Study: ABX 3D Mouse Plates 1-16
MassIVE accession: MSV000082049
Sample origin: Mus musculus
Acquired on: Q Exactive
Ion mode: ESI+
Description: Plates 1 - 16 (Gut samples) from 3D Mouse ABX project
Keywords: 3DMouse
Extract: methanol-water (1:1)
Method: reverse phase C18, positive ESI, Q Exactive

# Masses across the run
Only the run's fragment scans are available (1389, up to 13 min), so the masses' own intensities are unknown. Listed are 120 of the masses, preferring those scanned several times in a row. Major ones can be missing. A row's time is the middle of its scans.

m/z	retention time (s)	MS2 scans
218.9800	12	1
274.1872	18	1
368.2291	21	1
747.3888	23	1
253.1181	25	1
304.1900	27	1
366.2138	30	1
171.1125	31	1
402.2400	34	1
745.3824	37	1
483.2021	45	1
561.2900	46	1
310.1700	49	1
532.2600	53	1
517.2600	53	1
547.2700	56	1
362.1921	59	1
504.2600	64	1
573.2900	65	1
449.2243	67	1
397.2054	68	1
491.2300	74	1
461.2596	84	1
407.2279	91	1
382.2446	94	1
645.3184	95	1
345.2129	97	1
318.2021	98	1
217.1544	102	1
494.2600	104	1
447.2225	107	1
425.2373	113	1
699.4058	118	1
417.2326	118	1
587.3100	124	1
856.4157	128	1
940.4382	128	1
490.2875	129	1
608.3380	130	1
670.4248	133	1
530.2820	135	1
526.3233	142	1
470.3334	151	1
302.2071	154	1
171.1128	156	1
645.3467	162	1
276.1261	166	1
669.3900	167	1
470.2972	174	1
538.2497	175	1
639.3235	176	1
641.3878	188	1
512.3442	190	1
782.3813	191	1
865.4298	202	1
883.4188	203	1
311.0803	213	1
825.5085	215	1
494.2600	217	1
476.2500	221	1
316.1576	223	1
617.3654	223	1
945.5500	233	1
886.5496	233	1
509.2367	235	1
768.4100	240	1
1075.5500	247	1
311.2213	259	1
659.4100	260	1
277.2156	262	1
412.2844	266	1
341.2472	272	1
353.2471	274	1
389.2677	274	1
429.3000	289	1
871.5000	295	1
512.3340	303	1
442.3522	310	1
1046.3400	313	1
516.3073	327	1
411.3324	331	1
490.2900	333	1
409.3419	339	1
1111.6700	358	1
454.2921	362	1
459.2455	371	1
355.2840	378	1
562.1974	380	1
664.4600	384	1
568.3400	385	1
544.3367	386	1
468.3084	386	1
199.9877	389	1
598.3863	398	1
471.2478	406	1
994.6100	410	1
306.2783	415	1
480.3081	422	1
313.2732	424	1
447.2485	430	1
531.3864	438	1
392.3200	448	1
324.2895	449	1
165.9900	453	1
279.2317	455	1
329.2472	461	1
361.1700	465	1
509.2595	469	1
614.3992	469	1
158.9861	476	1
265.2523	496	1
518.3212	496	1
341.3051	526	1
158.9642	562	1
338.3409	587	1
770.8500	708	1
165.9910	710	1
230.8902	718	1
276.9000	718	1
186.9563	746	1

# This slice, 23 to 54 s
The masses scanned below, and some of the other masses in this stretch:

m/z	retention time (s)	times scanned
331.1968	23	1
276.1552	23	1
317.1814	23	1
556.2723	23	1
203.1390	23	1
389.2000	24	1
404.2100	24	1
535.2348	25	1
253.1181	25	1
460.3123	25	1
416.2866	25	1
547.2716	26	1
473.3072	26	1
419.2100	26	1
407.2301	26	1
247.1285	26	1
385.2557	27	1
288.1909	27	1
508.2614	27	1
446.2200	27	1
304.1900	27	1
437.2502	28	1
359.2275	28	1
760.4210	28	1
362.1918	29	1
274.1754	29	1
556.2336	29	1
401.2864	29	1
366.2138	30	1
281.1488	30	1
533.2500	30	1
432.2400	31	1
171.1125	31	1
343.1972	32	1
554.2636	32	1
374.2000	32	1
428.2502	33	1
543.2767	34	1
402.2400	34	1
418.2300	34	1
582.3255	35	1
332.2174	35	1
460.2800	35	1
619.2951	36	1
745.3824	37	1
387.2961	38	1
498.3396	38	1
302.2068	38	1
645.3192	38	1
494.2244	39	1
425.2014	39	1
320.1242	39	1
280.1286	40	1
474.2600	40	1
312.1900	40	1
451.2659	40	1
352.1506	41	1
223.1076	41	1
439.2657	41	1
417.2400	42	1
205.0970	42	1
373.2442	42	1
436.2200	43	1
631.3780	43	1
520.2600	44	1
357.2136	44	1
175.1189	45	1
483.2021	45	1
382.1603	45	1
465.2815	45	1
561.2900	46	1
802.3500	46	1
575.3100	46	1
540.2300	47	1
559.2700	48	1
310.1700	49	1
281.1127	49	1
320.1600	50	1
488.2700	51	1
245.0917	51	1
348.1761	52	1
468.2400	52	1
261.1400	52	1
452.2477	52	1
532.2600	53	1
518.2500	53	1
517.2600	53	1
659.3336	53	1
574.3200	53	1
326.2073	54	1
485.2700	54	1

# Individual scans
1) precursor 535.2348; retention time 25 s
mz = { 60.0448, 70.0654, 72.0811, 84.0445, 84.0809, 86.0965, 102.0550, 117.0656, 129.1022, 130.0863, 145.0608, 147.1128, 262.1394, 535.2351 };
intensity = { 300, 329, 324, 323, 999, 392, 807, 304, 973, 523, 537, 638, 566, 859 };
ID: Likely formula C20H34N6O11 ([M+H]+, ion C20H35N6O11+). (p = 0.99). Likely class: Polypeptides.
Peak assignments:
- 60.0448 = C2H6NO+
- 70.0654 = C4H8N+
- 72.0811 = C4H10N+
- 84.0445 = C4H6NO+
- 84.0809 = C5H10N+
- 86.0965 = C5H12N+
- 102.0550 = C4H8NO2+
- 117.0656 = C4H9N2O2+
- 130.0863 = C6H12NO2+
- 145.0608 = C5H9N2O3+
- 147.1128 = C6H15N2O2+
- 262.1394 = C10H20N3O5+
- 535.2351 = C20H35N6O11+ (precursor)
Candidates for C20H34N6O11 [M+H]+, with the chance of each:
- 0.16 NCCCCC(NC(=O)C(CC(=O)O)NC(=O)C(CCC(=O)O)NC(=O)CNC(=O)C(N)CO)C(=O)O (in silico)
- 0.84 something else

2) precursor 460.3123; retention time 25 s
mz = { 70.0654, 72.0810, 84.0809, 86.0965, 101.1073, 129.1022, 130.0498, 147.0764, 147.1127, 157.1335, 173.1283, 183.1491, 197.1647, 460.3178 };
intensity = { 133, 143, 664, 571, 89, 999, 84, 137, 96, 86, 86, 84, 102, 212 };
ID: Likely formula C21H41N5O6 ([M+H]+, ion C21H42N5O6+). (p = 0.95).
Peak assignments:
- 70.0654 = C4H8N+
- 72.0810 = C4H10N+
- 84.0809 = C5H10N+
- 86.0965 = C5H12N+
- 101.1073 = C5H13N2+
- 130.0498 = C5H8NO3+
- 147.0764 = C5H11N2O3+
- 147.1127 = C6H15N2O2+
- 157.1335 = C8H17N2O+
- 173.1283 = C8H17N2O2+
- 183.1491 = C10H19N2O+
- 197.1647 = C11H21N2O+
- 460.3178 = C21H42N5O6+ (precursor)
Candidates for C21H41N5O6 [M+H]+, with the chance of each:
- 0.08 CC(C)CC(NC(=O)C(NC(=O)C(N)CCCCN)C(C)C)C(=O)NC(C(=O)O)C(C)O (in silico)
- 0.03 CCC(C)C(NC(=O)C(NC(=O)C(N)CCCCN)C(C)C)C(=O)NC(C(=O)O)C(C)O (in silico)
- 0.89 something else

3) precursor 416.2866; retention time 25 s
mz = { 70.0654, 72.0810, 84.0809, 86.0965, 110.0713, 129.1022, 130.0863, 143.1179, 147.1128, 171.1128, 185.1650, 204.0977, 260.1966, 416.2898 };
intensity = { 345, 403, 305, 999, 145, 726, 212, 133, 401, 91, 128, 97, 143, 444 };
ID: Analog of leucylvalyllysine (CC(C)CC(N)C(=O)NC(C(=O)NC(CCCCN)C(=O)O)C(C)C); mass difference +57.0215, +C2H3NO. (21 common, 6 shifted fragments) Formula C19H37N5O5, [M+H]+. The link is tentative.
Peak assignments:
- 70.0654 = C4H8N+
- 72.0810 = C4H10N+
- 84.0809 = C5H10N+
- 86.0965 = C5H12N+
- 110.0713 = C5H8N3+
- 130.0863 = C6H12NO2+
- 143.1179 = C7H15N2O+
- 147.1128 = C6H15N2O2+
- 185.1650 = C10H21N2O+
- 204.0977 = C7H14N3O4+
- 260.1966 = C12H26N3O3+ (C7H12N2O2 lost)
- 416.2898 = C19H38N5O5+ (precursor)

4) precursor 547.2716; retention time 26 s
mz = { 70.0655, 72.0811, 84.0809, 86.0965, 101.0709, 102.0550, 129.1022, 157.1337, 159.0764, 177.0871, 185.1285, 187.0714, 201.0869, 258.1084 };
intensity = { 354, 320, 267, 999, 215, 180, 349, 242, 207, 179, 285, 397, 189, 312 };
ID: Likely formula C22H38N6O10 ([M+H]+, ion C22H39N6O10+). (p = 0.98).
Peak assignments:
- 70.0655 = C4H8N+
- 72.0811 = C4H10N+
- 84.0809 = C5H10N+
- 86.0965 = C5H12N+
- 101.0709 = C4H9N2O+
- 102.0550 = C4H8NO2+
- 157.1337 = C8H17N2O+
- 159.0764 = C6H11N2O3+
- 177.0871 = C6H13N2O4+
- 185.1285 = C9H17N2O2+
- 187.0714 = C7H11N2O4+
- 201.0869 = C8H13N2O4+
- 258.1084 = C10H16N3O5+

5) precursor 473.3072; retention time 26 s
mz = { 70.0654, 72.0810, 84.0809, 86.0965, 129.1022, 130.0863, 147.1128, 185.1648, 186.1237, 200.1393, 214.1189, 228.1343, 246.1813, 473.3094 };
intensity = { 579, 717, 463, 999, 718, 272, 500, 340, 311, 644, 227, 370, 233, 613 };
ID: Likely formula C21H40N6O6 ([M+H]+, ion C21H41N6O6+). (p = 0.96).
Peak assignments:
- 70.0654 = C4H8N+
- 72.0810 = C4H10N+
- 84.0809 = C5H10N+
- 86.0965 = C5H12N+
- 130.0863 = C6H12NO2+
- 147.1128 = C6H15N2O2+
- 185.1648 = C10H21N2O+
- 186.1237 = C8H16N3O2+
- 200.1393 = C9H18N3O2+
- 214.1189 = C9H16N3O3+
- 228.1343 = C10H18N3O3+
- 246.1813 = C11H24N3O3+
- 473.3094 = C21H41N6O6+ (precursor)
Candidates for C21H40N6O6 [M+H]+, with the chance of each:
- 0.17 CC(C)CC(NC(=O)C(N)CC(N)=O)C(=O)NC(C(=O)NC(CCCCN)C(=O)O)C(C)C (in silico)
- 0.05 CCC(C)C(NC(=O)C(N)CC(N)=O)C(=O)NC(C(=O)NC(CCCCN)C(=O)O)C(C)C (in silico)
- 0.78 something else

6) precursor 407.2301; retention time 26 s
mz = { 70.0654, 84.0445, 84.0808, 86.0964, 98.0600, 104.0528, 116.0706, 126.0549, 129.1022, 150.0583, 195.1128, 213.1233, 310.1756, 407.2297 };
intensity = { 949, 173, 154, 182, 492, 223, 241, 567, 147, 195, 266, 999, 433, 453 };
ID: Likely formula C20H30N4O5 ([M+H]+, ion C20H31N4O5+). (p = 0.92).
Peak assignments:
- 70.0654 = C4H8N+
- 84.0445 = C4H6NO+
- 84.0808 = C5H10N+
- 86.0964 = C5H12N+
- 98.0600 = C5H8NO+
- 116.0706 = C5H10NO2+
- 126.0549 = C6H8NO2+
- 195.1128 = C10H15N2O2+
- 213.1233 = C10H17N2O3+ (C10H14N2O2 lost)
- 310.1756 = C15H24N3O4+ (C5H7NO lost)
- 407.2297 = C20H31N4O5+ (precursor)
Candidates for C20H30N4O5 [M+H]+, with the chance of each:
- 0.22 O=C(O)C1CCCN1C(=O)C1CCCN1C(=O)C1CCCN1C(=O)C1CCCN1 (in silico)
- 0.78 something else

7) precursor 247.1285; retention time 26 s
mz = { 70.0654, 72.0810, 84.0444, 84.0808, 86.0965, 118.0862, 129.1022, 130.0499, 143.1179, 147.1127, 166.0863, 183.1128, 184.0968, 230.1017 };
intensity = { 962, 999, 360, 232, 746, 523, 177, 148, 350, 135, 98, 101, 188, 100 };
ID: Likely formula C10H18N2O5 ([M+H]+, ion C10H19N2O5+). (p = 0.94).
Peak assignments:
- 70.0654 = C4H8N+ (C6H11NO5 lost)
- 72.0810 = C4H10N+ (C6H9NO5 lost)
- 84.0444 = C4H6NO+ (C6H13NO4 lost)
- 84.0808 = C5H10N+ (C5H9NO5 lost)
- 86.0965 = C5H12N+ (C5H7NO5 lost)
- 118.0862 = C5H12NO2+ (C5H7NO3 lost)
- 130.0499 = C5H8NO3+ (C5H11NO2 lost)
- 143.1179 = C7H15N2O+ (C3H4O4 lost)
- 147.1127 = C6H15N2O2+ (C4H4O3 lost)
- 166.0863 = C9H12NO2+
- 183.1128 = C9H15N2O2+ (CH2O2 + H2O lost)
- 184.0968 = C9H14NO3+ (CH5NO2 lost)
- 230.1017 = C10H16NO5+ (NH3 lost)
Candidates for C10H18N2O5 [M+H]+, with the chance of each:
- 0.25 gamma-glutamylvaline, CC(C)C(NC(=O)CCC(N)C(=O)O)C(=O)O
- 0.07 H-glu-val-oh, CC(C)C(NC(=O)C(N)CCC(=O)O)C(=O)O
- 0.05 Asp-Ile, CCC(C)C(NC(=O)C(N)CC(=O)O)C(=O)O
- 0.04 2-amino-5-[[(1S)-1-carboxybutyl]amino]-5-oxopentanoic acid, CCCC(NC(=O)CCC(N)C(=O)O)C(=O)O
- 0.59 something else

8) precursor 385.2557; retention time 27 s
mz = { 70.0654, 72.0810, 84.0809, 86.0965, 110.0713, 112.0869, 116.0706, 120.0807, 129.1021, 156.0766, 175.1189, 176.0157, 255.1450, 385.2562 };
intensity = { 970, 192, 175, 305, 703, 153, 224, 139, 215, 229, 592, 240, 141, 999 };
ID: C17H32N6O4, [M+H]+: CCC(C)C(N)C(=O)N1CCCC1C(=O)NC(CCCN=C(N)N)C(=O)O or an isomer (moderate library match).
Peak assignments:
- 70.0654 = C4H8N+
- 72.0810 = C4H10N+
- 84.0809 = C5H10N+
- 86.0965 = C5H12N+
- 110.0713 = C5H8N3+
- 112.0869 = C5H10N3+
- 116.0706 = C5H10NO2+
- 175.1189 = C6H15N4O2+
- 255.1450 = C11H19N4O3+ (C6H14N2O lost)
- 385.2562 = C17H33N6O4+ (precursor)

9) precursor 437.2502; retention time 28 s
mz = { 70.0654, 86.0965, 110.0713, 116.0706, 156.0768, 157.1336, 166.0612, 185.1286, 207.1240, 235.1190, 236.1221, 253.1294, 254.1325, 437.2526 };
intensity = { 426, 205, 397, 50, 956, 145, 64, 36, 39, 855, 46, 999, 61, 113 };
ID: Likely formula C20H32N6O5 ([M+H]+, ion C20H33N6O5+). (p = 1.00). Likely class: Polypeptides.
Peak assignments:
- 70.0654 = C4H8N+
- 86.0965 = C5H12N+
- 110.0713 = C5H8N3+
- 116.0706 = C5H10NO2+
- 156.0768 = C6H10N3O2+
- 157.1336 = C8H17N2O+
- 166.0612 = C7H8N3O2+
- 235.1190 = C11H15N4O2+
- 253.1294 = C11H17N4O3+ (C9H16N2O2 lost)
- 437.2526 = C20H33N6O5+ (precursor)
Candidates for C20H32N6O5 [M+H]+, with the chance of each:
- 0.08 CCC(C)C(NC(=O)C(C)N)C(=O)N1CCCC1C(=O)NC(Cc1cnc[nH]1)C(=O)O (in silico)
- 0.07 CC(C)CC(NC(=O)C(C)N)C(=O)N1CCCC1C(=O)NC(Cc1cnc[nH]1)C(=O)O (in silico)
- 0.85 something else

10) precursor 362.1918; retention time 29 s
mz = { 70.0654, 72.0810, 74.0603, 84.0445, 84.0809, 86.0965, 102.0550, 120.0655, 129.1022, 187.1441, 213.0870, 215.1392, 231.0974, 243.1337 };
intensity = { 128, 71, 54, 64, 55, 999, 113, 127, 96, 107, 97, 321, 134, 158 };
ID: Likely formula C15H27N3O7 ([M+H]+, ion C15H28N3O7+). (p = 0.98).
Peak assignments:
- 70.0654 = C4H8N+
- 72.0810 = C4H10N+
- 74.0603 = C3H8NO+
- 84.0445 = C4H6NO+
- 84.0809 = C5H10N+
- 86.0965 = C5H12N+
- 102.0550 = C4H8NO2+
- 120.0655 = C4H10NO3+
- 187.1441 = C9H19N2O2+ (C6H9NO5 lost)
- 213.0870 = C9H13N2O4+ (C6H15NO3 lost)
- 215.1392 = C10H19N2O3+ (C5H9NO4 lost)
- 231.0974 = C9H15N2O5+ (C6H13NO2 lost)
- 243.1337 = C11H19N2O4+ (C4H9NO3 lost)
Candidates for C15H27N3O7 [M+H]+, with the chance of each:
- 0.25 Ile-Glu-Thr, CCC(C)C(N)C(=O)NC(CCC(=O)O)C(=O)NC(C(=O)O)C(C)O
- 0.05 Leu-Glu-Thr, CC(C)CC(N)C(=O)NC(CCC(=O)O)C(=O)NC(C(=O)O)C(C)O
- 0.70 something else

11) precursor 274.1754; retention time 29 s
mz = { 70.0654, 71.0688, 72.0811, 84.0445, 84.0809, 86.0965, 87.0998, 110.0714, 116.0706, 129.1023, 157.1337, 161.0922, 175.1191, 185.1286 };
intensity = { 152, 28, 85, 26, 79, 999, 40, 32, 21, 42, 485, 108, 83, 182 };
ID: Likely formula C12H23N3O4 ([M+H]+, ion C12H24N3O4+). (p = 1.00).
Peak assignments:
- 70.0654 = C4H8N+
- 72.0811 = C4H10N+
- 84.0809 = C5H10N+ (C7H14N2O4 lost)
- 86.0965 = C5H12N+ (C7H12N2O4 lost)
- 157.1337 = C8H17N2O+ (C4H7NO3 lost)
- 161.0922 = C6H13N2O3+ (C6H11NO lost)
- 185.1286 = C9H17N2O2+ (C3H7NO2 lost)
Candidates for C12H23N3O4 [M+H]+, with the chance of each:
- 0.15 Ile-Ala-Ala, CCC(C)C(N)C(=O)NC(C)C(=O)NC(C)C(=O)O
- 0.11 Leu-Ala-Ala, CC(C)CC(N)C(=O)NC(C)C(=O)NC(C)C(=O)O
- 0.74 something else

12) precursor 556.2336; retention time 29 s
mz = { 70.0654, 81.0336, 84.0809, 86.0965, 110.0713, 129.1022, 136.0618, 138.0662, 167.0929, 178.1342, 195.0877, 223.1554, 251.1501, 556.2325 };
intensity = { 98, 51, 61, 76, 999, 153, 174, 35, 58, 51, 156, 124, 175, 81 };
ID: Likely formula C22H33N7O10 ([M+H]+, ion C22H34N7O10+). (p = 0.99).
Peak assignments:
- 70.0654 = C4H8N+
- 81.0336 = C5H5O+
- 84.0809 = C5H10N+
- 86.0965 = C5H12N+
- 110.0713 = C5H8N3+
- 136.0618 = C5H6N5+
- 167.0929 = C7H11N4O+
- 178.1342 = C10H16N3+
- 195.0877 = C8H11N4O2+
- 223.1554 = C11H19N4O+
- 556.2325 = C22H34N7O10+ (precursor)
Candidates for C22H33N7O10 [M+H]+, with the chance of each:
- 0.08 CCC(C)C(NC(=O)C(CC(=O)O)NC(=O)C(CC(=O)O)NC(=O)CNC(=O)C(N)Cc1cnc[nH]1)C(=O)O (in silico)
- 0.07 CC(C)CC(NC(=O)C(CC(=O)O)NC(=O)C(CC(=O)O)NC(=O)CNC(=O)C(N)Cc1cnc[nH]1)C(=O)O (in silico)
- 0.85 something else

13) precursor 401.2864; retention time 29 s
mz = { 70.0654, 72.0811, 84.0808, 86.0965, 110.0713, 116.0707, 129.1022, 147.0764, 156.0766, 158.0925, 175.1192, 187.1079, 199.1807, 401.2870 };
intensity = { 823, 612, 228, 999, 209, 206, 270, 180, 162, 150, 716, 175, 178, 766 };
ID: Tentative: leucylisoleucylarginine (C18H36N6O4, [M+H]+), CCC(C)C(NC(=O)C(N)CC(C)C)C(=O)NC(CCCN=C(N)N)C(=O)O, or a close isomer. Could also be leucylleucylarginine (CC(C)CC(N)C(=O)NC(CC(C)C)C(=O)NC(CCCN=C(N)N)C(=O)O).
Peak assignments:
- 70.0654 = C4H8N+
- 72.0811 = C4H10N+
- 84.0808 = C5H10N+
- 86.0965 = C5H12N+
- 110.0713 = C5H8N3+
- 116.0707 = C5H10NO2+
- 156.0766 = C6H10N3O2+
- 158.0925 = C6H12N3O2+
- 175.1192 = C6H15N4O2+
- 187.1079 = C8H15N2O3+
- 199.1807 = C11H23N2O+
- 401.2870 = C18H37N6O4+ (precursor)

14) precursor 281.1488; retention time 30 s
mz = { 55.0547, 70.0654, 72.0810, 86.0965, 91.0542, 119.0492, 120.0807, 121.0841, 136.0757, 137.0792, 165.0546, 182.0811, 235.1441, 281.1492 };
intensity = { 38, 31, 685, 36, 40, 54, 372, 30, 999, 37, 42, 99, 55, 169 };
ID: Likely formula C14H20N2O4 ([M+H]+, ion C14H21N2O4+). (p = 0.99).
Peak assignments:
- 72.0810 = C4H10N+
- 119.0492 = C8H7O+ (C6H14N2O3 lost)
- 120.0807 = C8H10N+ (C6H11NO4 lost)
- 136.0757 = C8H10NO+ (C6H11NO3 lost)
- 165.0546 = C9H9O3+ (C5H12N2O lost)
- 182.0811 = C9H12NO3+ (C5H9NO lost)
- 235.1441 = C13H19N2O2+ (CH2O2 lost)
- 281.1492 = C14H21N2O4+ (precursor)
Candidates for C14H20N2O4 [M+H]+, with the chance of each:
- 0.17 Val-Tyr, CC(C)C(N)C(=O)NC(Cc1ccc(O)cc1)C(=O)O
- 0.04 Tyrosyl-Valine, CC(C)C(NC(=O)C(N)Cc1ccc(O)cc1)C(=O)O
- 0.79 something else

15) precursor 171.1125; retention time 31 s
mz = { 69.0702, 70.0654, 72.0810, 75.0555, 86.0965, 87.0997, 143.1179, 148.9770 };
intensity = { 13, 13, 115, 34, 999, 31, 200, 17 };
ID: Composition C8H15N2O2+; not identified further. (p = 1.00). Likely class: Carboxylic acids and derivatives.
Peak assignments:
- 72.0810 = C4H10N+ (C4H5NO2 lost)
- 86.0965 = C5H12N+ (C3H3NO2 lost)
- 143.1179 = C7H15N2O+ (CO lost)

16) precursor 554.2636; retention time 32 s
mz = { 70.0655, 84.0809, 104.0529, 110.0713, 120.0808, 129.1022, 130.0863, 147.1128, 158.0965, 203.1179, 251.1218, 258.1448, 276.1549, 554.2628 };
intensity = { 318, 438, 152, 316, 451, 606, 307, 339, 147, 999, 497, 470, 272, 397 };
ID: Likely formula C25H39N5O7S ([M+H]+, ion C25H40N5O7S+). (p = 0.97).
Peak assignments:
- 70.0655 = C4H8N+
- 84.0809 = C5H10N+
- 104.0529 = C4H10NS+
- 110.0713 = C5H8N3+
- 120.0808 = C8H10N+
- 130.0863 = C6H12NO2+
- 147.1128 = C6H15N2O2+
- 158.0965 = C11H12N+
- 203.1179 = C12H15N2O+
- 251.1218 = C13H19N2OS+
- 258.1448 = C11H20N3O4+
- 276.1549 = C11H22N3O5+
- 554.2628 = C25H40N5O7S+ (precursor)
Candidates for C25H39N5O7S [M+H]+, with the chance of each:
- 0.21 CSCCC(NC(=O)C(N)Cc1ccccc1)C(=O)NC(CCC(=O)O)C(=O)NC(CCCCN)C(=O)O (in silico)
- 0.79 something else

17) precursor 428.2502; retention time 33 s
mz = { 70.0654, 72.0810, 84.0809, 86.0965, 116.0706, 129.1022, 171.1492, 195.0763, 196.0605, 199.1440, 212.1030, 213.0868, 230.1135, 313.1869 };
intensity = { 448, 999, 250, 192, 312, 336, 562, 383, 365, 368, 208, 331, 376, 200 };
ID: Likely formula C19H33N5O6 ([M+H]+, ion C19H34N5O6+). (p = 0.99).
Peak assignments:
- 70.0654 = C4H8N+
- 72.0810 = C4H10N+
- 84.0809 = C5H10N+
- 86.0965 = C5H12N+
- 116.0706 = C5H10NO2+
- 171.1492 = C9H19N2O+
- 195.0763 = C9H11N2O3+
- 196.0605 = C9H10NO4+
- 199.1440 = C10H19N2O2+
- 212.1030 = C9H14N3O3+
- 213.0868 = C9H13N2O4+
- 230.1135 = C9H16N3O4+ (C10H18N2O2 lost)
- 313.1869 = C14H25N4O4+ (C5H9NO2 lost)
Candidates for C19H33N5O6 [M+H]+, with the chance of each:
- 0.20 CC(C)C(N)C(=O)NC(C(=O)NC(CC(N)=O)C(=O)N1CCCC1C(=O)O)C(C)C (in silico)
- 0.80 something else

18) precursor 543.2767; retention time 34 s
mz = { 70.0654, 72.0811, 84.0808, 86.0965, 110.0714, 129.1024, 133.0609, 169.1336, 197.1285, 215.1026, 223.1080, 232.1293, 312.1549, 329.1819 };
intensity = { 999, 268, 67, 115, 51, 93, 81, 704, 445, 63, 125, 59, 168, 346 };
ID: Likely formula C23H38N6O9 ([M+H]+, ion C23H39N6O9+). (p = 1.00).
Peak assignments:
- 70.0654 = C4H8N+
- 72.0811 = C4H10N+
- 84.0808 = C5H10N+
- 86.0965 = C5H12N+
- 110.0714 = C5H8N3+
- 133.0609 = C4H9N2O3+
- 169.1336 = C9H17N2O+
- 197.1285 = C10H17N2O2+
- 215.1026 = C9H15N2O4+
- 223.1080 = C11H15N2O3+
- 232.1293 = C9H18N3O4+
- 312.1549 = C14H22N3O5+
Candidates for C23H38N6O9 [M+H]+, with the chance of each:
- 0.15 CC(C)C(N)C(=O)NC(CC(=O)O)C(=O)N1CCCC1C(=O)NC(C(=O)NC(CC(N)=O)C(=O)O)C(C)C (in silico)
- 0.85 something else

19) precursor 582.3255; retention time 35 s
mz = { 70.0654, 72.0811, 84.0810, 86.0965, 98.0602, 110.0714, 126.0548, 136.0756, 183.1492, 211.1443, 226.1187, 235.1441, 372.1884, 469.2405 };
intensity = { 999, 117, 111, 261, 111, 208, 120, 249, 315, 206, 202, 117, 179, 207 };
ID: Likely formula C26H43N7O8 ([M+H]+, ion C26H44N7O8+). (p = 0.99).
Peak assignments:
- 70.0654 = C4H8N+
- 72.0811 = C4H10N+
- 84.0810 = C5H10N+
- 86.0965 = C5H12N+
- 98.0602 = C5H8NO+
- 110.0714 = C5H8N3+
- 126.0548 = C6H8NO2+
- 136.0756 = C8H10NO+
- 183.1492 = C10H19N2O+
- 211.1443 = C11H19N2O2+
- 226.1187 = C10H16N3O3+
- 235.1441 = C13H19N2O2+
- 372.1884 = C15H26N5O6+
- 469.2405 = C20H33N6O7+ (C6H11NO lost)

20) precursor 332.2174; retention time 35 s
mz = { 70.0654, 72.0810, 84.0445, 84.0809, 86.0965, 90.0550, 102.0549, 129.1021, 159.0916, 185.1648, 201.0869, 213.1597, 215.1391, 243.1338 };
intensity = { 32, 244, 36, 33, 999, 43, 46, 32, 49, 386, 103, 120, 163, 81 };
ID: Likely formula C15H29N3O5 ([M+H]+, ion C15H30N3O5+). (p = 1.00).
Peak assignments:
- 72.0810 = C4H10N+
- 86.0965 = C5H12N+
- 90.0550 = C3H8NO2+
- 102.0549 = C4H8NO2+
- 159.0916 = C10H11N2+
- 185.1648 = C10H21N2O+ (C5H9NO4 lost)
- 201.0869 = C8H13N2O4+ (C7H17NO lost)
- 213.1597 = C11H21N2O2+ (C4H9NO3 lost)
- 215.1391 = C10H19N2O3+ (C5H11NO2 lost)
- 243.1338 = C11H19N2O4+ (C4H11NO lost)

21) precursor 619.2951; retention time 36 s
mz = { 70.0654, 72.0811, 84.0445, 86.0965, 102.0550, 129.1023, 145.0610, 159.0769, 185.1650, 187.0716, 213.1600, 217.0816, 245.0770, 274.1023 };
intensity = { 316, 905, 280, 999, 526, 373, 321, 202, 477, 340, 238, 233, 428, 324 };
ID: Likely formula C25H42N6O12 ([M+H]+, ion C25H43N6O12+). (p = 0.96).
Peak assignments:
- 70.0654 = C4H8N+
- 72.0811 = C4H10N+
- 84.0445 = C4H6NO+
- 86.0965 = C5H12N+
- 102.0550 = C4H8NO2+
- 145.0610 = C5H9N2O3+
- 159.0769 = C6H11N2O3+
- 185.1650 = C10H21N2O+
- 187.0716 = C7H11N2O4+
- 213.1600 = C11H21N2O2+
- 217.0816 = C8H13N2O5+
- 245.0770 = C9H13N2O6+

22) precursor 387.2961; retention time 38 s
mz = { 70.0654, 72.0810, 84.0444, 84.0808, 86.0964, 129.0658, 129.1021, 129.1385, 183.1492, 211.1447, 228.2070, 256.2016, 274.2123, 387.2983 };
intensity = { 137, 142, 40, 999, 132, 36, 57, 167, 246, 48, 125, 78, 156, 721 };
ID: Likely formula C19H38N4O4 ([M+H]+, ion C19H39N4O4+). (p = 0.97).
Peak assignments:
- 70.0654 = C4H8N+
- 72.0810 = C4H10N+
- 84.0444 = C4H6NO+
- 84.0808 = C5H10N+
- 86.0964 = C5H12N+
- 129.1385 = C7H17N2+
- 183.1492 = C10H19N2O+
- 211.1447 = C11H19N2O2+ (C8H20N2O2 lost)
- 228.2070 = C12H26N3O+ (C7H13NO3 lost)
- 256.2016 = C13H26N3O2+ (C6H13NO2 lost)
- 274.2123 = C13H28N3O3+ (C6H11NO lost)
- 387.2983 = C19H39N4O4+ (precursor)

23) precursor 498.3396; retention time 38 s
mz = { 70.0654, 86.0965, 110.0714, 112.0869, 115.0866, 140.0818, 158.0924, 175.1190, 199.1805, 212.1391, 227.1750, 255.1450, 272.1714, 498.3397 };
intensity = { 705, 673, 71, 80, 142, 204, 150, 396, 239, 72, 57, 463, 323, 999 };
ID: Composition C23H44N7O5+; not identified further. (p = 1.00). Likely class: Polypeptides.
Peak assignments:
- 70.0654 = C4H8N+
- 86.0965 = C5H12N+
- 110.0714 = C5H8N3+
- 112.0869 = C5H10N3+
- 115.0866 = C5H11N2O+
- 140.0818 = C6H10N3O+
- 158.0924 = C6H12N3O2+
- 175.1190 = C6H15N4O2+
- 199.1805 = C11H23N2O+
- 212.1391 = C10H18N3O2+
- 227.1750 = C12H23N2O2+
- 255.1450 = C11H19N4O3+
- 272.1714 = C11H22N5O3+
- 498.3397 = C23H44N7O5+ (precursor)

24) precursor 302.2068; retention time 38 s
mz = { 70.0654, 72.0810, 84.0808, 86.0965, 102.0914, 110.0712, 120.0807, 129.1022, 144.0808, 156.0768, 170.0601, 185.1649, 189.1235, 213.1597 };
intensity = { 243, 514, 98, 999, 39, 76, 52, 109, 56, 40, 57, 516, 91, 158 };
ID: Likely formula C14H27N3O4 ([M+H]+, ion C14H28N3O4+). (p = 0.99). Likely class: Polypeptides.
Peak assignments:
- 70.0654 = C4H8N+
- 72.0810 = C4H10N+
- 84.0808 = C5H10N+
- 86.0965 = C5H12N+
- 110.0712 = C5H8N3+ (C9H20O4 lost)
- 120.0807 = C8H10N+
- 144.0808 = C10H10N+
- 156.0768 = C6H10N3O2+ (C8H18O2 lost)
- 185.1649 = C10H21N2O+ (C4H7NO3 lost)
- 189.1235 = C8H17N2O3+ (C6H11NO lost)
- 213.1597 = C11H21N2O2+ (C3H7NO2 lost)
Candidates for C14H27N3O4 [M+H]+, with the chance of each:
- 0.07 Ile-Val-Ala, CCC(C)C(N)C(=O)NC(C(=O)NC(C)C(=O)O)C(C)C
- 0.06 Leu-Val-Ala, CC(C)CC(N)C(=O)NC(C(=O)NC(C)C(=O)O)C(C)C
- 0.87 something else

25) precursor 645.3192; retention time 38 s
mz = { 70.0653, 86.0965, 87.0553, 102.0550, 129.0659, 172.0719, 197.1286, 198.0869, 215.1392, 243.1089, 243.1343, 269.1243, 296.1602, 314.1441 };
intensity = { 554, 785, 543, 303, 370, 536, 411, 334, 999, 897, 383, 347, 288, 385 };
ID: Likely formula C26H44N8O11 ([M+H]+, ion C26H45N8O11+). (p = 0.93). Likely class: Polypeptides.
Peak assignments:
- 70.0653 = C4H8N+
- 86.0965 = C5H12N+
- 87.0553 = C3H7N2O+
- 102.0550 = C4H8NO2+
- 129.0659 = C5H9N2O2+
- 172.0719 = C6H10N3O3+
- 197.1286 = C10H17N2O2+
- 198.0869 = C8H12N3O3+
- 215.1392 = C10H19N2O3+
- 243.1089 = C9H15N4O4+
- 296.1602 = C14H22N3O4+
- 314.1441 = C11H24NO9+

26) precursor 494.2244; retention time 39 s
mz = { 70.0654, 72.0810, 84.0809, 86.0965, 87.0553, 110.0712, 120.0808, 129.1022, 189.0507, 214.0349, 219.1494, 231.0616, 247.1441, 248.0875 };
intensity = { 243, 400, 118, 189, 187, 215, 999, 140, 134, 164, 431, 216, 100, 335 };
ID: Composition C22H32N5O8+; not identified further. (p = 0.98).
Peak assignments:
- 70.0654 = C4H8N+
- 72.0810 = C4H10N+
- 84.0809 = C5H10N+
- 86.0965 = C5H12N+
- 87.0553 = C3H7N2O+
- 110.0712 = C5H8N3+
- 120.0808 = C8H10N+
- 189.0507 = C6H9N2O5+
- 214.0349 = C8H8NO6+
- 219.1494 = C13H19N2O+
- 231.0616 = C8H11N2O6+
- 247.1441 = C14H19N2O2+
- 248.0875 = C8H14N3O6+

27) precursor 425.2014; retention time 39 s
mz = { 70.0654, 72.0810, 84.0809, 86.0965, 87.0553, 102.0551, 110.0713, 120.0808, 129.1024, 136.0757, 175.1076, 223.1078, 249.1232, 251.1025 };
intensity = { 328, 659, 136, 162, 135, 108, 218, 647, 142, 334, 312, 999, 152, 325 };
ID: Likely formula C19H28N4O7 ([M+H]+, ion C19H29N4O7+). (p = 0.97). Likely class: Polypeptides.
Peak assignments:
- 70.0654 = C4H8N+
- 72.0810 = C4H10N+
- 84.0809 = C5H10N+
- 86.0965 = C5H12N+
- 87.0553 = C3H7N2O+
- 102.0551 = C4H8NO2+
- 110.0713 = C5H8N3+
- 120.0808 = C8H10N+
- 136.0757 = C8H10NO+
- 175.1076 = C7H15N2O3+
- 223.1078 = C11H15N2O3+
- 249.1232 = C13H17N2O3+ (C6H12N2O4 lost)
- 251.1025 = C12H15N2O4+ (C7H14N2O3 lost)
Candidates for C19H28N4O7 [M+H]+, with the chance of each:
- 0.20 CC(C)C(NC(=O)C(Cc1ccc(O)cc1)NC(=O)C(N)CO)C(=O)NCC(=O)O (in silico)
- 0.80 something else

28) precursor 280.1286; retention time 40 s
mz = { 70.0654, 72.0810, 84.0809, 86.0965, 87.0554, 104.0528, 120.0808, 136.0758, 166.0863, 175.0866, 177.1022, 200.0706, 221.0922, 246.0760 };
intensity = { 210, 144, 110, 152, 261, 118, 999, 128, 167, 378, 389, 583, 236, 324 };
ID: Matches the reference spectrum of asparaginyl-phenylalanine. Formula C13H17N3O4, ion [M+H]+, structure NC(=O)CC(N)C(=O)NC(Cc1ccccc1)C(=O)O.
Peak assignments:
- 70.0654 = C4H8N+
- 72.0810 = C4H10N+
- 84.0809 = C5H10N+ (C8H8N2O4 lost)
- 86.0965 = C5H12N+ (C8H6N2O4 lost)
- 87.0554 = C3H7N2O+ (C10H11NO3 lost)
- 120.0808 = C8H10N+ phenylalanine immonium
- 166.0863 = C9H12NO2+ (C4H6N2O2 lost)
- 175.0866 = C10H11N2O+ (C3H7NO3 lost)
- 177.1022 = C10H13N2O+ (C3H5NO3 lost)
- 200.0706 = C12H10NO2+
- 221.0922 = C11H13N2O3+ (C2H5NO lost)

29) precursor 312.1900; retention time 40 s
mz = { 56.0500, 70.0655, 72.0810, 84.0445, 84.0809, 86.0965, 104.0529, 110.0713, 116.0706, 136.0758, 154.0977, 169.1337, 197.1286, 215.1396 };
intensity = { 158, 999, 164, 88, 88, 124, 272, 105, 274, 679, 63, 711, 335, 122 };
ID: Likely formula C15H25N3O4 ([M+H]+, ion C15H26N3O4+). (p = 0.96).
Peak assignments:
- 56.0500 = C3H6N+
- 70.0655 = C4H8N+
- 72.0810 = C4H10N+
- 84.0445 = C4H6NO+
- 84.0809 = C5H10N+
- 86.0965 = C5H12N+
- 110.0713 = C5H8N3+
- 116.0706 = C5H10NO2+ (C10H16N2O2 lost)
- 136.0758 = C8H10NO+ (C7H16N2O3 lost)
- 154.0977 = C7H12N3O+ (C8H14O3 lost)
- 169.1337 = C9H17N2O+ (C6H9NO3 lost)
- 197.1286 = C10H17N2O2+ (C5H9NO2 lost)
- 215.1396 = C10H19N2O3+ (C5H7NO lost)

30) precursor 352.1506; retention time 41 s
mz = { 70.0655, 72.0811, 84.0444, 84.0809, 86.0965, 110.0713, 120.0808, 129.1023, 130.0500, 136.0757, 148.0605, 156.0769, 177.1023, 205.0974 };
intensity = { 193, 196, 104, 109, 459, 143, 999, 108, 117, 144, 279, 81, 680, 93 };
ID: Likely formula C16H21N3O6 ([M+H]+, ion C16H22N3O6+). (p = 0.99).
Peak assignments:
- 70.0655 = C4H8N+
- 72.0811 = C4H10N+
- 84.0444 = C4H6NO+
- 84.0809 = C5H10N+
- 86.0965 = C5H12N+
- 110.0713 = C5H8N3+
- 120.0808 = C8H10N+
- 130.0500 = C5H8NO3+
- 136.0757 = C8H10NO+
- 148.0605 = C5H10NO4+
- 156.0769 = C6H10N3O2+ (C10H12O4 lost)
- 177.1023 = C10H13N2O+ (C6H9NO5 lost)
- 205.0974 = C11H13N2O2+ (C5H9NO4 lost)
Candidates for C16H21N3O6 [M+H]+, with the chance of each:
- 0.06 Gly-Phe-Glu, NCC(=O)NC(Cc1ccccc1)C(=O)NC(CCC(=O)O)C(=O)O
- 0.05 Phe-Gly-Glu, NC(Cc1ccccc1)C(=O)NCC(=O)NC(CCC(=O)O)C(=O)O
- 0.89 something else

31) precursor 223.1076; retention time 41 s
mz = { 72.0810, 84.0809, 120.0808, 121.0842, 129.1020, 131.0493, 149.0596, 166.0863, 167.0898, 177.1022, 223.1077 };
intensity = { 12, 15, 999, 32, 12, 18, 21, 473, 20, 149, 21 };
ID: Neutral formula C11H14N2O3 ([M+H]+); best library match Glycyl-L-phenylalanine, SMILES NCC(=O)NC(Cc1ccccc1)C(=O)O.
Peak assignments:
- 120.0808 = C8H10N+ phenylalanine immonium
- 131.0493 = C9H7O+ (C2H8N2O2 lost)
- 149.0596 = C9H9O2+ (C2H6N2O lost)
- 166.0863 = C9H12NO2+ (C2H3NO lost)
- 177.1022 = C10H13N2O+ (CH2O2 lost)
- 223.1077 = C11H15N2O3+ (precursor)

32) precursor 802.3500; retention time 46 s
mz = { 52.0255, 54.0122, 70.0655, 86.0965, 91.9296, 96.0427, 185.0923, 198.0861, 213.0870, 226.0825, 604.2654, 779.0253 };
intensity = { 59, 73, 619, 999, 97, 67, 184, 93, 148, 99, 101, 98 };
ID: Low-mass fragments fit 86.0965 C5H12N+, 70.0655 C4H8N+.

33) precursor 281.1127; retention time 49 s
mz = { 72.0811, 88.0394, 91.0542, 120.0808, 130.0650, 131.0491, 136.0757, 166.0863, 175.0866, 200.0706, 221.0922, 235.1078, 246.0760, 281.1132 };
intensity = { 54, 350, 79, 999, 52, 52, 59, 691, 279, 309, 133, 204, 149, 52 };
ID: C13H16N2O5, seen as [M+H]+. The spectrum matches Asp-Phe, NC(CC(=O)O)C(O)=NC(Cc1ccccc1)C(=O)O (MSI level 2).
Peak assignments:
- 88.0394 = C3H6NO2+ (C10H11NO3 lost)
- 91.0542 = C7H7+ benzyl/tropylium
- 120.0808 = C8H10N+ phenylalanine immonium
- 130.0650 = C9H8N+ (C4H9NO5 lost)
- 131.0491 = C9H7O+ (C4H10N2O4 lost)
- 166.0863 = C9H12NO2+ (C4H5NO3 lost)
- 175.0866 = C10H11N2O+ (C3H6O4 lost)
- 200.0706 = C12H10NO2+
- 221.0922 = C11H13N2O3+ (C2H4O2 lost)
- 235.1078 = C12H15N2O3+ (CH2O2 lost)
- 246.0760 = C13H12NO4+ (H2O + NH3 lost)
- 281.1132 = C13H17N2O5+ (precursor)

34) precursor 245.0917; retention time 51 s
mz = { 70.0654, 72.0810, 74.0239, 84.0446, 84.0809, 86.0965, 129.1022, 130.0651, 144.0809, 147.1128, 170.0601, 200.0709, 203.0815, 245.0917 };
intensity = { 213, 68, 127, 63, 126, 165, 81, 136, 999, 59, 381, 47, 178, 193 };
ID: Elutes with scan 33, and together they fit one molecule, C13H16N2O5, as [M+H]+ there and [M+H-2H2O]+ here. That would make the ion C13H13N2O3+.
Peak assignments:
- 70.0654 = C4H8N+ (C9H5NO3 lost)
- 74.0239 = C2H4NO2+ (C11H9NO lost)
- 84.0446 = C4H6NO+ (C9H7NO2 lost)
- 130.0651 = C9H8N+ (C4H5NO3 lost)
- 144.0809 = C10H10N+ (C3H3NO3 lost)
- 170.0601 = C11H8NO+ (C2H5NO2 lost)
- 200.0709 = C12H10NO2+ (CH3NO lost)
- 203.0815 = C11H11N2O2+ (C2H2O lost)
- 245.0917 = C13H13N2O3+ (precursor)
Candidates for C13H12N2O3 [M+H]+, with the chance of each:
- 0.10 2-[2-(1H-indol-3-yl)-4-oxoazetidin-1-yl]acetic acid, O=C(O)CN1C(=O)CC1c1c[nH]c2ccccc12
- 0.07 O=Cn1c2c(c3ccccc31)CC(C(=O)O)NC2
- 0.83 something else

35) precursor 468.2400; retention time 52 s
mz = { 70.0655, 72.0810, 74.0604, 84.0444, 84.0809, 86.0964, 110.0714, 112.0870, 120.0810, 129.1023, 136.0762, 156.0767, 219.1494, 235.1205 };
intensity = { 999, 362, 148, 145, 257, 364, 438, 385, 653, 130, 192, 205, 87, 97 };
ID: Best ion formula, uncertain: C19H35N5NaO7+. Another ion of the same compound would help confirm this. (p = 0.56).
Peak assignments:
- 70.0655 = C4H8N+
- 72.0810 = C4H10N+
- 74.0604 = C3H8NO+
- 84.0444 = C4H6NO+
- 84.0809 = C5H10N+
- 86.0964 = C5H12N+
- 110.0714 = C5H8N3+
- 112.0870 = C5H10N3+
- 120.0810 = C8H10N+
- 136.0762 = C8H10NO+
- 156.0767 = C6H10N3O2+
- 219.1494 = C13H19N2O+

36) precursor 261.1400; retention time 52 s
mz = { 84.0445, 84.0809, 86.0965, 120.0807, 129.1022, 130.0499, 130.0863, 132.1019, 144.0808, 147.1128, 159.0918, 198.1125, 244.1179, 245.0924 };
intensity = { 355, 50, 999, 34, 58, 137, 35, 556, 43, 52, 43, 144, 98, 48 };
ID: Low-mass fragments fit 86.0965 C5H12N+, 84.0445 C4H6NO+.

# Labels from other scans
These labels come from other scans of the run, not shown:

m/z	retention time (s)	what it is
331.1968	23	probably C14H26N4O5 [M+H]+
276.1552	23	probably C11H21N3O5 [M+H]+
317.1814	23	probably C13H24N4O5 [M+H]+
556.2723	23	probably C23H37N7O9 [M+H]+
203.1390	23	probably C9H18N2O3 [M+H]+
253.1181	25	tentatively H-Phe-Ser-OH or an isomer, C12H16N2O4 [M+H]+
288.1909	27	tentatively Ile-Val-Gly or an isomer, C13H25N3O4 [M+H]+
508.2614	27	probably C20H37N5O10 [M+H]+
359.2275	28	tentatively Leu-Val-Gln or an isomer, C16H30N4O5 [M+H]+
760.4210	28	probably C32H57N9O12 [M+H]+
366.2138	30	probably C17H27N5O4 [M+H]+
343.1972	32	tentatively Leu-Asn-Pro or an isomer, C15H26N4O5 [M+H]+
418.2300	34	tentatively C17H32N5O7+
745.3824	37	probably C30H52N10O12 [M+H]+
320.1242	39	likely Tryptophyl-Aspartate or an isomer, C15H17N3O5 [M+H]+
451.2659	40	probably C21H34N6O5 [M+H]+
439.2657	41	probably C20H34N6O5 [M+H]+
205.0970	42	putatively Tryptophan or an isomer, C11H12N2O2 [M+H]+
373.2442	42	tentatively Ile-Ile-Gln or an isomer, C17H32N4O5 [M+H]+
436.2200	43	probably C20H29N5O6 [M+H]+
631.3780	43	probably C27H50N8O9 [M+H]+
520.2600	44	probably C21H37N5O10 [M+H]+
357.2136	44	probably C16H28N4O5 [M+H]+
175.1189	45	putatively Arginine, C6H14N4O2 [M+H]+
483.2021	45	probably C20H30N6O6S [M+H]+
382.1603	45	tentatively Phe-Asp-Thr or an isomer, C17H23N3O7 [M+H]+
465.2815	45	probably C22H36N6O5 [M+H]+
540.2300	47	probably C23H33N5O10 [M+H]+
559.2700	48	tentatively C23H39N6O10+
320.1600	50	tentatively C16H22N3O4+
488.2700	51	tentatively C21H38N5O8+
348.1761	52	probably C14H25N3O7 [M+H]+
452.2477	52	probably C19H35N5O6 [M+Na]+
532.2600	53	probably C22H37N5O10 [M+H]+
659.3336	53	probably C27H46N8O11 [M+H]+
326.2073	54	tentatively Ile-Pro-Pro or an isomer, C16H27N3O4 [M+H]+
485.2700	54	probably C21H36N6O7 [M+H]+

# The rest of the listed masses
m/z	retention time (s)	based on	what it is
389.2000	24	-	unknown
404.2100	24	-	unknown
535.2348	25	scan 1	probably C20H34N6O11 [M+H]+
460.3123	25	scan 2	probably C21H41N5O6 [M+H]+
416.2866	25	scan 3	probably C19H37N5O5 [M+H]+
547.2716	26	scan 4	probably C22H38N6O10 [M+H]+
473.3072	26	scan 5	probably C21H40N6O6 [M+H]+
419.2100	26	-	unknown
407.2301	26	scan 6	probably C20H30N4O5 [M+H]+
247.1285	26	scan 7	probably C10H18N2O5 [M+H]+
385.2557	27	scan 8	tentatively CCC(C)C(N)C(=O)N1CCCC1C(=O)NC(CCCN=C(N)N)C(=O)O or an isomer, C17H32N6O4 [M+H]+
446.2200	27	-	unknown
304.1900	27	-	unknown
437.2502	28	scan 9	probably C20H32N6O5 [M+H]+
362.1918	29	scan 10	probably C15H27N3O7 [M+H]+
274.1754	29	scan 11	probably C12H23N3O4 [M+H]+
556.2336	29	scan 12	probably C22H33N7O10 [M+H]+
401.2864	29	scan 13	tentatively leucylisoleucylarginine or an isomer, C18H36N6O4 [M+H]+
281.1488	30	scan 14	probably C14H20N2O4 [M+H]+
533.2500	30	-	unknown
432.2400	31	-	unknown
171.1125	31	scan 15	C8H15N2O2+
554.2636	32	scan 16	probably C25H39N5O7S [M+H]+
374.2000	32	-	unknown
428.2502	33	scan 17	probably C19H33N5O6 [M+H]+
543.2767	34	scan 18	probably C23H38N6O9 [M+H]+
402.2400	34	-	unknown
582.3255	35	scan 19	probably C26H43N7O8 [M+H]+
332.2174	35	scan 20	probably C15H29N3O5 [M+H]+
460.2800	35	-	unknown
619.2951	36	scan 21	probably C25H42N6O12 [M+H]+
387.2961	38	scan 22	probably C19H38N4O4 [M+H]+
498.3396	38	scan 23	C23H44N7O5+
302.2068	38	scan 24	probably C14H27N3O4 [M+H]+
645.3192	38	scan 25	probably C26H44N8O11 [M+H]+
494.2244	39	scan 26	C22H32N5O8+
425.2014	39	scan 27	probably C19H28N4O7 [M+H]+
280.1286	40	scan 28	putatively asparaginyl-phenylalanine, C13H17N3O4 [M+H]+
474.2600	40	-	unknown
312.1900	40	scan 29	probably C15H25N3O4 [M+H]+
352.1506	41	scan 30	probably C16H21N3O6 [M+H]+
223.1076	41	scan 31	putatively Glycyl-L-phenylalanine, C11H14N2O3 [M+H]+
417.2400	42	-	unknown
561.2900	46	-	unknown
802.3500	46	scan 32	unknown
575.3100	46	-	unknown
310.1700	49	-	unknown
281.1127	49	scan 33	putatively Asp-Phe, C13H16N2O5 [M+H]+
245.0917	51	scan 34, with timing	probably [M+H-2H2O]+ of the molecule that gives 281.1127 (putatively Asp-Phe)
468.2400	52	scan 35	tentatively C19H35N5NaO7+
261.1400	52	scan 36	unknown
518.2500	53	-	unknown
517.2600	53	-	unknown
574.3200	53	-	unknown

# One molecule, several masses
- At 49 s, 2 masses probably come from one molecule, putatively Asp-Phe (C13H16N2O5): 281.1127 [M+H]+ and 245.0917 [M+H-2H2O]+.